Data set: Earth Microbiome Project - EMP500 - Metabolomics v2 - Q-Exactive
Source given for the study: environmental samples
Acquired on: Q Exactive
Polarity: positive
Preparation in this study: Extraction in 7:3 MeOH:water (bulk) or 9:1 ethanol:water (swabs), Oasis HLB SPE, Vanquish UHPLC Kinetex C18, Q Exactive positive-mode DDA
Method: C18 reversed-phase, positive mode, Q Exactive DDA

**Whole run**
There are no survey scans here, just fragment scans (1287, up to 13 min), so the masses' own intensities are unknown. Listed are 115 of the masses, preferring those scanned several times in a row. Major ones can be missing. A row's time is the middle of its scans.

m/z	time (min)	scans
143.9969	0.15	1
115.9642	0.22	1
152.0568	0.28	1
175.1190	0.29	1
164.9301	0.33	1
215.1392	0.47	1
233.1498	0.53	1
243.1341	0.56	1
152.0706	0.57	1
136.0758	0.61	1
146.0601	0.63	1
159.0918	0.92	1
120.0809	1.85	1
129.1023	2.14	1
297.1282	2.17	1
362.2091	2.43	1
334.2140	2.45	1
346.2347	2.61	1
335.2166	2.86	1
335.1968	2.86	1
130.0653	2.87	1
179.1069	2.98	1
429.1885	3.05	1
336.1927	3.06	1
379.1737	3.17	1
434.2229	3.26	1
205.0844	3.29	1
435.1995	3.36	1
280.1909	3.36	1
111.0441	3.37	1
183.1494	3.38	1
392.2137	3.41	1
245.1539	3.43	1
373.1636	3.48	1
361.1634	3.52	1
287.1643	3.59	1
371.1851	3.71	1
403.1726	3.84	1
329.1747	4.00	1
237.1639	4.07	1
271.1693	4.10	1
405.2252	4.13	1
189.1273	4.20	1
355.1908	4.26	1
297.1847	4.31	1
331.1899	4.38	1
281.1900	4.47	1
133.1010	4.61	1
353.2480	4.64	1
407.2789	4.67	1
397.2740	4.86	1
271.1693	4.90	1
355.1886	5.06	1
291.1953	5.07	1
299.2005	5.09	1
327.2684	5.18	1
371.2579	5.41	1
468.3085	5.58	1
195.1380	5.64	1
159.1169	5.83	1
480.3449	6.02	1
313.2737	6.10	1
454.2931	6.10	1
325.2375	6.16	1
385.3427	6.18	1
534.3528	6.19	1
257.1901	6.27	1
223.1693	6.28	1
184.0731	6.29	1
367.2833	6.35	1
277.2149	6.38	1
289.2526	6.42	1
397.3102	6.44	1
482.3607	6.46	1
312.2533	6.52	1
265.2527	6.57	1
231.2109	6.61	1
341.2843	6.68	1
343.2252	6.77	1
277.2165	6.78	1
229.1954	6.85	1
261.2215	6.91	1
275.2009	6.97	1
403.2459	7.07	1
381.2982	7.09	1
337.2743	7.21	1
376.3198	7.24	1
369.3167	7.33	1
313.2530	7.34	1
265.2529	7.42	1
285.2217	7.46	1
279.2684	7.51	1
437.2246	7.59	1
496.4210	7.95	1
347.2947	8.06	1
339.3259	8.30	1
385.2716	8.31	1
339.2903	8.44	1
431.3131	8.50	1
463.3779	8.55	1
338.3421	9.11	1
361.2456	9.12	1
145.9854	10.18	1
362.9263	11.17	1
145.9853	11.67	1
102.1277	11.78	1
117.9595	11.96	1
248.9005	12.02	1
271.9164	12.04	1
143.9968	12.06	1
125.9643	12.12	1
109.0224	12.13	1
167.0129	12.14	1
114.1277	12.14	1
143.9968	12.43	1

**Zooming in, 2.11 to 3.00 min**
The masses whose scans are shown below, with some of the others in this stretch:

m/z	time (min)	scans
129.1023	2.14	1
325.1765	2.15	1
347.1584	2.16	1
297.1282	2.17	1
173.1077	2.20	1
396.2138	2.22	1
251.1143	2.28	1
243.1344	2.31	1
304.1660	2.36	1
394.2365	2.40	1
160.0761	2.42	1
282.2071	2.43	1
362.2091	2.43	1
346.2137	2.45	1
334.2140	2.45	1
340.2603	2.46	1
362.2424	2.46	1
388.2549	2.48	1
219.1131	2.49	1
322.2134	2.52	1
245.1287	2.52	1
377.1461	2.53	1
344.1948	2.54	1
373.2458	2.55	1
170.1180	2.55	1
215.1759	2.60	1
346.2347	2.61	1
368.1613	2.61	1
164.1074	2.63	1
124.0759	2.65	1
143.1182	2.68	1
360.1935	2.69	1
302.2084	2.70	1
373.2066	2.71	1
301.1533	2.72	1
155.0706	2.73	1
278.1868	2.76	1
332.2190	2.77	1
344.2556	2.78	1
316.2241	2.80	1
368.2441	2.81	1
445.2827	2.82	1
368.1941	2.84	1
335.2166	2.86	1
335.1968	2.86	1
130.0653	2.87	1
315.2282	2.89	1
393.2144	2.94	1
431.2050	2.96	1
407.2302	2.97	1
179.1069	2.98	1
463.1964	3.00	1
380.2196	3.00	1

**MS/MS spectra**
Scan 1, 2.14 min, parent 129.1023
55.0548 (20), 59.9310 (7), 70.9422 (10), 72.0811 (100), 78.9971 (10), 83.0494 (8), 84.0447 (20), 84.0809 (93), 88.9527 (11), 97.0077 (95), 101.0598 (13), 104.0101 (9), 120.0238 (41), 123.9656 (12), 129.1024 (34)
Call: Ion formula C6H13N2O+; adduct and structure open.
Assigned peaks: 55.0548 = C4H7+ (C2H6N2O lost); 72.0811 = C4H10N+ (C2H3NO lost); 83.0494 = C5H7O+ (CH6N2 lost); 84.0447 = C4H6NO+ (C2H7N lost); 84.0809 = C5H10N+ (CH3NO lost); 129.1024 = precursor

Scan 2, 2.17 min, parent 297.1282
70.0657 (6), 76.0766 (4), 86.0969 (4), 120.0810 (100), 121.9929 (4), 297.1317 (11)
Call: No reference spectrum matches. No formula scored well. Small ions: 120.0810 C8H10N+, 70.0657 C4H8N+. Commonly read as 120.0810 (phenylalanine immonium), though other structures fit.

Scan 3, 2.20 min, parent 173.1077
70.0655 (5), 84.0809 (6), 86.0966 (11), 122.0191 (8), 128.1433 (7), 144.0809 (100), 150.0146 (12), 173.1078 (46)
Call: Ion formula C11H13N2+; adduct and structure open.
Assigned peaks: 70.0655 = C4H8N+; 84.0809 = C5H10N+ (C6H3N lost); 144.0809 = C10H10N+ (CH3N lost); 173.1078 = precursor

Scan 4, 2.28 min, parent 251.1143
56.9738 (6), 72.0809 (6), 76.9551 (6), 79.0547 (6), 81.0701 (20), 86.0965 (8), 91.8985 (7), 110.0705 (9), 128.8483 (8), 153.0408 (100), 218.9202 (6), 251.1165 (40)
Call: Ion C11H15N4O3+, likely [M+H]+ of C11H14N4O3; structure open. This scan alone may not settle the call.
Assigned peaks: 72.0809 = C4H10N+; 79.0547 = C6H7+; 81.0701 = C6H9+; 86.0965 = C5H12N+; 110.0705 = C5H8N3+; 153.0408 = C5H5N4O2+ (C6H10O lost); 251.1165 = precursor

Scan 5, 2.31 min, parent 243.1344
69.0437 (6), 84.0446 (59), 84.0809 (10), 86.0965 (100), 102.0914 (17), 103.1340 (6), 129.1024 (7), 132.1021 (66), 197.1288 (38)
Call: Ion formula C11H19N2O4+; adduct and structure open.
Assigned peaks: 84.0446 = C4H6NO+; 84.0809 = C5H10N+; 86.0965 = C5H12N+; 102.0914 = C5H12NO+; 129.1024 = C6H13N2O+; 132.1021 = C6H14NO2+; 197.1288 = C10H17N2O2+ (CH2O2 lost)

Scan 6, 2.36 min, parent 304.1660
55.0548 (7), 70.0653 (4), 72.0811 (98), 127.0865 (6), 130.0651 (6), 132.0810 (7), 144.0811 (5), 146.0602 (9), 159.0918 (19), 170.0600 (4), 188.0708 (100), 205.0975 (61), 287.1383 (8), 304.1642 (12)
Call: C16H21N3O3, seen as [M+H]+. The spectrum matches Val-trp, c12ccccc1[nH]cc2CC(NC(=O)C(N)C(C)C)C(=O)O (MSI level 2).
Assigned peaks: 55.0548 = C4H7+; 70.0653 = C4H8N+; 72.0811 = C4H10N+ valine immonium; 127.0865 = C6H11N2O+; 130.0651 = C9H8N+ indolylmethyl (quinolinium); 132.0810 = C9H10N+ from *Cc1c[nH]c2ccccc12; 144.0811 = C10H10N+; 146.0602 = C9H8NO+; 159.0918 = C10H11N2+ tryptophan immonium; 170.0600 = C11H8NO+; 188.0708 = C11H10NO2+ from *C(Cc1c[nH]c2ccccc12)C(=O)O; 205.0975 = C11H13N2O2+ from *NC(Cc1c[nH]c2ccccc12)C(=O)O; 287.1383 = C16H19N2O3+ (NH3 lost); 304.1642 = precursor

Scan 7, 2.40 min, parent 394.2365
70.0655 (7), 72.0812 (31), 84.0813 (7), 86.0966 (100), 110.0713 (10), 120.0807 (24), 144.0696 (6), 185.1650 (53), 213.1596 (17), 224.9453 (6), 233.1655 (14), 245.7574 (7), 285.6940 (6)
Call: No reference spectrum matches. No formula scored well. Small ions: 120.0807 C8H10N+, 110.0713 C5H8N3+, 86.0966 C5H12N+, 84.0813 C5H10N+, 72.0812 C4H10N+, 70.0655 C4H8N+. Commonly read as 120.0807 (phenylalanine immonium), 86.0966 (leucine or isoleucine immonium), though other structures fit.

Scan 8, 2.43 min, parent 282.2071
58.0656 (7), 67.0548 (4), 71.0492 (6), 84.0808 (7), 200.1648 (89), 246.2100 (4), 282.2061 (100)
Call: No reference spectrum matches. Candidate ion formulas, none certain: C16H28NO3+ 0.78. Top candidate: [M+H]+ of C16H27NO3. Under C16H28NO3+: fragment formulas: 200.1648 C11H22NO2+, 84.0808 C5H10N+, 71.0492 C4H7O+, 67.0548 C5H7+, 58.0656 C3H8N+.

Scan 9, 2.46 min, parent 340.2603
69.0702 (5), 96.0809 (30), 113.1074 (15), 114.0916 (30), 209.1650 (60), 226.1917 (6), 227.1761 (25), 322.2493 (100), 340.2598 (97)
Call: [M+H]+ of C18H33N3O3, probably O=C1CCCCCNC(=O)CCCCCNC(=O)CCCCCN1.
Assigned peaks: 69.0702 = C5H9+; 96.0809 = C6H10N+; 113.1074 = C6H13N2+; 114.0916 = C6H12NO+; 209.1650 = C12H21N2O+; 226.1917 = C12H24N3O+; 227.1761 = C12H23N2O2+; 322.2493 = C18H32N3O2+ (H2O lost); 340.2598 = precursor
Ranked candidates for C18H33N3O3 [M+H]+: 0.75 O=C1CCCCCNC(=O)CCCCCNC(=O)CCCCCN1; 0.25 something else

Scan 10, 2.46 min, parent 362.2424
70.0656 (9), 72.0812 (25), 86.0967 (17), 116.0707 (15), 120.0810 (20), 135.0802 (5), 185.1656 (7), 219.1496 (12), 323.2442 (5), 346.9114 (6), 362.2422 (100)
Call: Elutes with scan 9, and together they fit one molecule, C18H33N3O3, as [M+H]+ there and [M+Na]+ here. [M+Na]+ of C18H33N3O3; best candidate, uncertain: O=C1CCCCCNC(=O)CCCCCNC(=O)CCCCCN1. This ion alone may not settle the call.
Assigned peaks: 70.0656 = C4H8N+; 72.0812 = C4H10N+; 86.0967 = C5H12N+; 116.0707 = C5H10NO2+; 120.0810 = C8H10N+; 135.0802 = C9H11O+; 185.1656 = C10H21N2O+; 219.1496 = C13H19N2O+; 362.2422 = precursor

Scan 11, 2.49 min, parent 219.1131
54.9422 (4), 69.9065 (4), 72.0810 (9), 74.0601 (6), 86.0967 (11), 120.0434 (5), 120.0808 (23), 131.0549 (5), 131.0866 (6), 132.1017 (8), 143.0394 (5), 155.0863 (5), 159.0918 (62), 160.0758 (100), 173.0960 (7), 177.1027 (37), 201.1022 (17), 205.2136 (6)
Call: Ion C12H15N2O2+, likely [M+H]+ of C12H14N2O2; structure open.
Assigned peaks: 72.0810 = C4H10N+; 74.0601 = C3H8NO+; 120.0808 = C8H10N+ (C4H5NO2 lost); 159.0918 = C10H11N2+ (C2H4O2 lost); 160.0758 = C10H10NO+ (C2H5NO lost); 177.1027 = C10H13N2O+ (C2H2O lost); 201.1022 = C12H13N2O+ (H2O lost)
Ranked candidates for C12H14N2O2 [M+H]+: 0.11 N-Acetylserotonin, CC(=O)NCCc1c[nH]c2ccc(O)cc12; 0.03 3a-acetoxyl-1,2,3,3a,8,8a-hexahydropyrrolo-[2,3-b]indol, CC(=O)OC12CCNC1Nc1ccccc12; 0.86 something else

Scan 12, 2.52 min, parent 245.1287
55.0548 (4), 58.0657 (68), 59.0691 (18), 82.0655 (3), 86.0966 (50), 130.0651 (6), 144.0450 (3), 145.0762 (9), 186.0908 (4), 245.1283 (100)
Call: Ion formula C14H17N2O2+; adduct and structure open.
Assigned peaks: 55.0548 = C4H7+; 58.0657 = C3H8N+; 82.0655 = C5H8N+; 86.0966 = C5H12N+; 130.0651 = C9H8N+; 144.0450 = C9H6NO+; 145.0762 = C9H9N2+; 186.0908 = C12H12NO+ (C2H5NO lost); 245.1283 = precursor

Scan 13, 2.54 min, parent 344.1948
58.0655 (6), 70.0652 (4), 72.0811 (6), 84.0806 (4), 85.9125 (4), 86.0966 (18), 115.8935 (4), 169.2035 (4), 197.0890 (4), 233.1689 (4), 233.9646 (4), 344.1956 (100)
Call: Best ion formula, uncertain: C17H27N3NaO3+.
Assigned peaks: 58.0655 = C3H8N+; 70.0652 = C4H8N+; 72.0811 = C4H10N+; 84.0806 = C5H10N+; 86.0966 = C5H12N+; 197.0890 = C7H14N2NaO3+; 344.1956 = precursor

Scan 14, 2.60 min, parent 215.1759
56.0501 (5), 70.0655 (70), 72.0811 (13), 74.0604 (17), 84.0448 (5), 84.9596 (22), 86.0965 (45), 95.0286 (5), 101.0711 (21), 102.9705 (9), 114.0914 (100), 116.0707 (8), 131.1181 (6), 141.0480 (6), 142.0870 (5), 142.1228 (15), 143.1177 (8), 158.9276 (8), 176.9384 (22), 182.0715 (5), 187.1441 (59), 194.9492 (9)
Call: Best ion formula, uncertain: C11H23N2O2+.
Assigned peaks: 56.0501 = C3H6N+; 70.0655 = C4H8N+; 72.0811 = C4H10N+; 74.0604 = C3H8NO+; 84.0448 = C4H6NO+; 86.0965 = C5H12N+; 101.0711 = C4H9N2O+; 114.0914 = C6H12NO+; 116.0707 = C5H10NO2+ (C6H13N lost); 131.1181 = C6H15N2O+ (C5H8O lost); 142.0870 = C7H12NO2+ (C4H11N lost); 142.1228 = C8H16NO+ (C3H7NO lost); 143.1177 = C7H15N2O+ (C4H8O lost); 187.1441 = C9H19N2O2+ (C2H4 lost)

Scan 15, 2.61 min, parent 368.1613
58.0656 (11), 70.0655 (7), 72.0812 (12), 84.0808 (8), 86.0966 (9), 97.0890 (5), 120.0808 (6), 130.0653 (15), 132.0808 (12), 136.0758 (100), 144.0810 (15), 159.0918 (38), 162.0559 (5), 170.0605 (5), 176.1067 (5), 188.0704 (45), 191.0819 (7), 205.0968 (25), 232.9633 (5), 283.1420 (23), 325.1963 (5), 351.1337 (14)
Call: Ion C20H22N3O4+, likely [M+H]+ of C20H21N3O4; structure open.
Assigned peaks: 58.0656 = C3H8N+; 70.0655 = C4H8N+; 72.0812 = C4H10N+; 84.0808 = C5H10N+; 86.0966 = C5H12N+; 120.0808 = C8H10N+; 130.0653 = C9H8N+; 132.0808 = C9H10N+; 136.0758 = C8H10NO+; 144.0810 = C10H10N+; 159.0918 = C10H11N2+; 162.0559 = C9H8NO2+; 170.0605 = C11H8NO+; 176.1067 = C11H14NO+; 188.0704 = C11H10NO2+; 191.0819 = C10H11N2O2+; 205.0968 = C11H13N2O2+; 351.1337 = C20H19N2O4+ (NH3 lost)
Ranked candidates for C20H21N3O4 [M+H]+: 0.50 YW dipeptide, NC(Cc1ccc(O)cc1)C(=O)NC(Cc1c[nH]c2ccccc12)C(=O)O; 0.09 Tryptophyltyrosine, NC(Cc1c[nH]c2ccccc12)C(=O)NC(Cc1ccc(O)cc1)C(=O)O; 0.07 NC(Cc1ccc(O)cc1)C(=O)OC(=O)C(N)Cc1c[nH]c2ccccc12; 0.03 NC(Cc1ccc(OC(=O)C(N)Cc2c[nH]c3ccccc23)cc1)C(=O)O; 0.31 something else

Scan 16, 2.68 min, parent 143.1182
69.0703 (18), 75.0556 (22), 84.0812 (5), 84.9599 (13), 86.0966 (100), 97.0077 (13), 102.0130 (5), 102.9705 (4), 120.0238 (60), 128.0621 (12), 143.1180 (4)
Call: Ion C7H15N2O+, likely [M+H]+ of C7H14N2O; structure open.
Assigned peaks: 69.0703 = C5H9+ (C2H6N2O lost); 75.0556 = C2H7N2O+ (C5H8 lost); 84.0812 = C5H10N+ (C2H5NO lost); 86.0966 = C5H12N+ (C2H3NO lost); 143.1180 = precursor

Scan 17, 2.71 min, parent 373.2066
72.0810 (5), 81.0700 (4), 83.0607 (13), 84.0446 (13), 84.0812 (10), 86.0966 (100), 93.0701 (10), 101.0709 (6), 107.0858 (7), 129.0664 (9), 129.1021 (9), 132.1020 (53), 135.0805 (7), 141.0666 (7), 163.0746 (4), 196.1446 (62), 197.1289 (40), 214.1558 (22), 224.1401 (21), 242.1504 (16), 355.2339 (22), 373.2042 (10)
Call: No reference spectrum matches. No formula scored well. Small ions: 135.0805 C9H11O+, 132.1020 C6H14NO2+, 129.1021 C6H13N2O+, 129.0664 C5H9N2O2+, 107.0858 C8H11+, 101.0709 C4H9N2O+, 93.0701 C7H9+, 86.0966 C5H12N+, 84.0812 C5H10N+, 84.0446 C4H6NO+, 83.0607 C4H7N2+. Commonly read as 86.0966 (leucine or isoleucine immonium), though other structures fit.

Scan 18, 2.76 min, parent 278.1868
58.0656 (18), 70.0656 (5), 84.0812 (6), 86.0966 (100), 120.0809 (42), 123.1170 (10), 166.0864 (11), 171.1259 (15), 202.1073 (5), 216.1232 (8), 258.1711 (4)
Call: Best ion formula, uncertain: C15H24N3O2+. This ion alone may not settle the call.
Assigned peaks: 58.0656 = C3H8N+; 70.0656 = C4H8N+; 84.0812 = C5H10N+; 86.0966 = C5H12N+; 120.0809 = C8H10N+; 123.1170 = C9H15+; 166.0864 = C9H12NO2+

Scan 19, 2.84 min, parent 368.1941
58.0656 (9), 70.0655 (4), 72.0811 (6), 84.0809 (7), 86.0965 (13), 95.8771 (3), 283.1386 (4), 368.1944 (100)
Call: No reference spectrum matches. No formula scored well. Small ions: 86.0965 C5H12N+, 84.0809 C5H10N+, 72.0811 C4H10N+, 70.0655 C4H8N+, 58.0656 C3H8N+. Commonly read as 86.0965 (leucine or isoleucine immonium), 84.0809 (lysine or pipecolate immonium), 70.0655 (proline immonium), though other structures fit.

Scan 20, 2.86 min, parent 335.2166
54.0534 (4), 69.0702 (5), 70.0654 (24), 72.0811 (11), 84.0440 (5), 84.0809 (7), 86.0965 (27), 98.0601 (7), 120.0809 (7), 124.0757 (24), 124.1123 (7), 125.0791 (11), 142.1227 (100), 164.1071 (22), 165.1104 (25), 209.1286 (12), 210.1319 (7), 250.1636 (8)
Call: Best ion formula, uncertain: C18H28N3O3+. The selected precursor is its M+1 isotope peak.

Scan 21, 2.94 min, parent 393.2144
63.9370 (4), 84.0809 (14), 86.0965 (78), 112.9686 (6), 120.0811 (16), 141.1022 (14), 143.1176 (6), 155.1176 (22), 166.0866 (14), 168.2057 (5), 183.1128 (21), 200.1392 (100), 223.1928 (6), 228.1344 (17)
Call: Tentatively Asn-Ile-Phe, CCC(C)C(NC(=O)C(N)CC(N)=O)C(=O)NC(Cc1ccccc1)C(=O)O or a related isomer (C19H28N4O5, [M+H]+).
Assigned peaks: 84.0809 = C5H10N+; 86.0965 = C5H12N+; 120.0811 = C8H10N+; 141.1022 = C7H13N2O+; 143.1176 = C7H15N2O+; 155.1176 = C8H15N2O+; 166.0866 = C9H12NO2+; 183.1128 = C9H15N2O2+; 200.1392 = C9H18N3O2+; 228.1344 = C10H18N3O3+
Ranked candidates for C19H28N4O5 [M+H]+: 0.09 Asn-Ile-Phe, CCC(C)C(NC(=O)C(N)CC(N)=O)C(=O)NC(Cc1ccccc1)C(=O)O; 0.08 Asn-Leu-Phe, CC(C)CC(NC(=O)C(N)CC(N)=O)C(=O)NC(Cc1ccccc1)C(=O)O; 0.83 something else

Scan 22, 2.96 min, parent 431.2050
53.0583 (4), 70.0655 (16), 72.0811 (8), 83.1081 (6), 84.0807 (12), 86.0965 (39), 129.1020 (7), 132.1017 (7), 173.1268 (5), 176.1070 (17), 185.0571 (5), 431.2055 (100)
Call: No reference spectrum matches. No formula scored well. Small ions: 132.1017 C6H14NO2+, 129.1020 C6H13N2O+, 86.0965 C5H12N+, 84.0807 C5H10N+, 72.0811 C4H10N+, 70.0655 C4H8N+. Commonly read as 86.0965 (leucine or isoleucine immonium), 84.0807 (lysine or pipecolate immonium), 70.0655 (proline immonium), though other structures fit.

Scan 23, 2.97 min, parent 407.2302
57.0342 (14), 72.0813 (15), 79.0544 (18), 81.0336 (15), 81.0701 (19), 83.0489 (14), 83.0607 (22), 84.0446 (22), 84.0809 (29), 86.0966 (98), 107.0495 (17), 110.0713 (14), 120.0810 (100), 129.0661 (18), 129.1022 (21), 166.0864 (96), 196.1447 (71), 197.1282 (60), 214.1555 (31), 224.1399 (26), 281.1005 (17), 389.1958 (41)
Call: Tentatively Gln-Ile-Phe, CCC(C)C(NC(=O)C(N)CCC(N)=O)C(=O)NC(Cc1ccccc1)C(=O)O or a related isomer (C20H30N4O5, [M+H]+).
Assigned peaks: 57.0342 = C3H5O+; 72.0813 = C4H10N+; 79.0544 = C6H7+; 81.0336 = C5H5O+; 81.0701 = C6H9+; 83.0489 = C5H7O+; 83.0607 = C4H7N2+; 84.0446 = C4H6NO+; 84.0809 = C5H10N+; 86.0966 = C5H12N+; 107.0495 = C7H7O+; 110.0713 = C5H8N3+; 120.0810 = C8H10N+; 129.0661 = C5H9N2O2+; 129.1022 = C6H13N2O+; 166.0864 = C9H12NO2+; 196.1447 = C10H18N3O+; 197.1282 = C10H17N2O2+; 214.1555 = C10H20N3O2+; 224.1399 = C11H18N3O2+; 281.1005 = C12H15N3O5+•; 389.1958 = C20H27N3O5+•
Ranked candidates for C20H30N4O5 [M+H]+: 0.25 Gln-Ile-Phe, CCC(C)C(NC(=O)C(N)CCC(N)=O)C(=O)NC(Cc1ccccc1)C(=O)O; 0.08 Gln-Leu-Phe, CC(C)CC(NC(=O)C(N)CCC(N)=O)C(=O)NC(Cc1ccccc1)C(=O)O; 0.67 something else

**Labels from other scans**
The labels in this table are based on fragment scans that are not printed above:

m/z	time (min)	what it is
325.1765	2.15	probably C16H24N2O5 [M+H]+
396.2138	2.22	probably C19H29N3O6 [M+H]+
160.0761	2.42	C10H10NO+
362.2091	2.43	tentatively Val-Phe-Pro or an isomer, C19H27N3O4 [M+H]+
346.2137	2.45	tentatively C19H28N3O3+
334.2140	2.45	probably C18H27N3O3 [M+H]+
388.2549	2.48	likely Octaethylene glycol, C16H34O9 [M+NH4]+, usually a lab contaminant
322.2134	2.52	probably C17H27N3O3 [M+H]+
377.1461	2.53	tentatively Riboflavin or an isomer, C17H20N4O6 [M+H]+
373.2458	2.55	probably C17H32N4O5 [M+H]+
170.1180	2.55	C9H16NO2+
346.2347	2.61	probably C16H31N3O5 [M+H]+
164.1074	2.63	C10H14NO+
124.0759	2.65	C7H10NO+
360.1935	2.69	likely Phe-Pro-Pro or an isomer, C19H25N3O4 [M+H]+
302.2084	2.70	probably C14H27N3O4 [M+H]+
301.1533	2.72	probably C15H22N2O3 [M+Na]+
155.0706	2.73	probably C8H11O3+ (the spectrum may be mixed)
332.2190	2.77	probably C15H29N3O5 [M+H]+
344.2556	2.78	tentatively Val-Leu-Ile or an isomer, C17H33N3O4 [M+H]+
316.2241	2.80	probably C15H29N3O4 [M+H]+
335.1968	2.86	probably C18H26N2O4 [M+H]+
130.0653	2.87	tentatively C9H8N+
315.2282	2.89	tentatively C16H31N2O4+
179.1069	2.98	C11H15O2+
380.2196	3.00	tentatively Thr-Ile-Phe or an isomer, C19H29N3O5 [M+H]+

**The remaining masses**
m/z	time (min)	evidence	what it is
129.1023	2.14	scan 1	C6H13N2O+
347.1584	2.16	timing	probably [M+Na]+ of the molecule that gives 325.1765 (C16H24N2O5)
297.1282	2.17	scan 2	not assigned
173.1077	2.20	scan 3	C11H13N2+
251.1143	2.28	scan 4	probably C11H14N4O3 [M+H]+
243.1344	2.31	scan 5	C11H19N2O4+
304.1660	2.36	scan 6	putatively Val-trp, C16H21N3O3 [M+H]+
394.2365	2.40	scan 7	not assigned
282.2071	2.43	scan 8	not assigned
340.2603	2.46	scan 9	likely O=C1CCCCCNC(=O)CCCCCNC(=O)CCCCCN1, C18H33N3O3 [M+H]+, usually a lab contaminant
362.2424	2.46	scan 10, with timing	probably [M+Na]+ of the molecule that gives 340.2603 (likely O=C1CCCCCNC(=O)CCCCCNC(=O)CCCCCN1), usually a lab contaminant
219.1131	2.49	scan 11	probably C12H14N2O2 [M+H]+
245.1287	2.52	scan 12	C14H17N2O2+
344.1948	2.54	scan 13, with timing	probably [M+Na]+ of the molecule that gives 322.2134 (C17H27N3O3)
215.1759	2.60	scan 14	tentatively C11H23N2O2+
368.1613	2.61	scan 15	probably C20H21N3O4 [M+H]+
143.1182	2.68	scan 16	probably C7H14N2O [M+H]+
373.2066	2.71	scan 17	not assigned
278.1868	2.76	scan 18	tentatively C15H24N3O2+
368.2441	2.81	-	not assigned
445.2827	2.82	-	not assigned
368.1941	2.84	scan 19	not assigned
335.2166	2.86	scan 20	perhaps an isotope peak of C18H28N3O3+
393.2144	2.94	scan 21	tentatively Asn-Ile-Phe or an isomer, C19H28N4O5 [M+H]+
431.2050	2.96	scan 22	not assigned
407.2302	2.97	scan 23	tentatively Gln-Ile-Phe or an isomer, C20H30N4O5 [M+H]+
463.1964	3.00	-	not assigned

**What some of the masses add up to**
- At 2.15 min, 2 masses probably come from one molecule, C16H24N2O5: 325.1765 [M+H]+ and 347.1584 [M+Na]+.
- At 2.46 min, 2 masses probably come from one molecule, likely O=C1CCCCCNC(=O)CCCCCNC(=O)CCCCCN1 (C18H33N3O3), usually a lab contaminant: 340.2603 [M+H]+ and 362.2424 [M+Na]+.
- At 2.52 min, 2 masses probably come from one molecule, C17H27N3O3: 322.2134 [M+H]+ and 344.1948 [M+Na]+.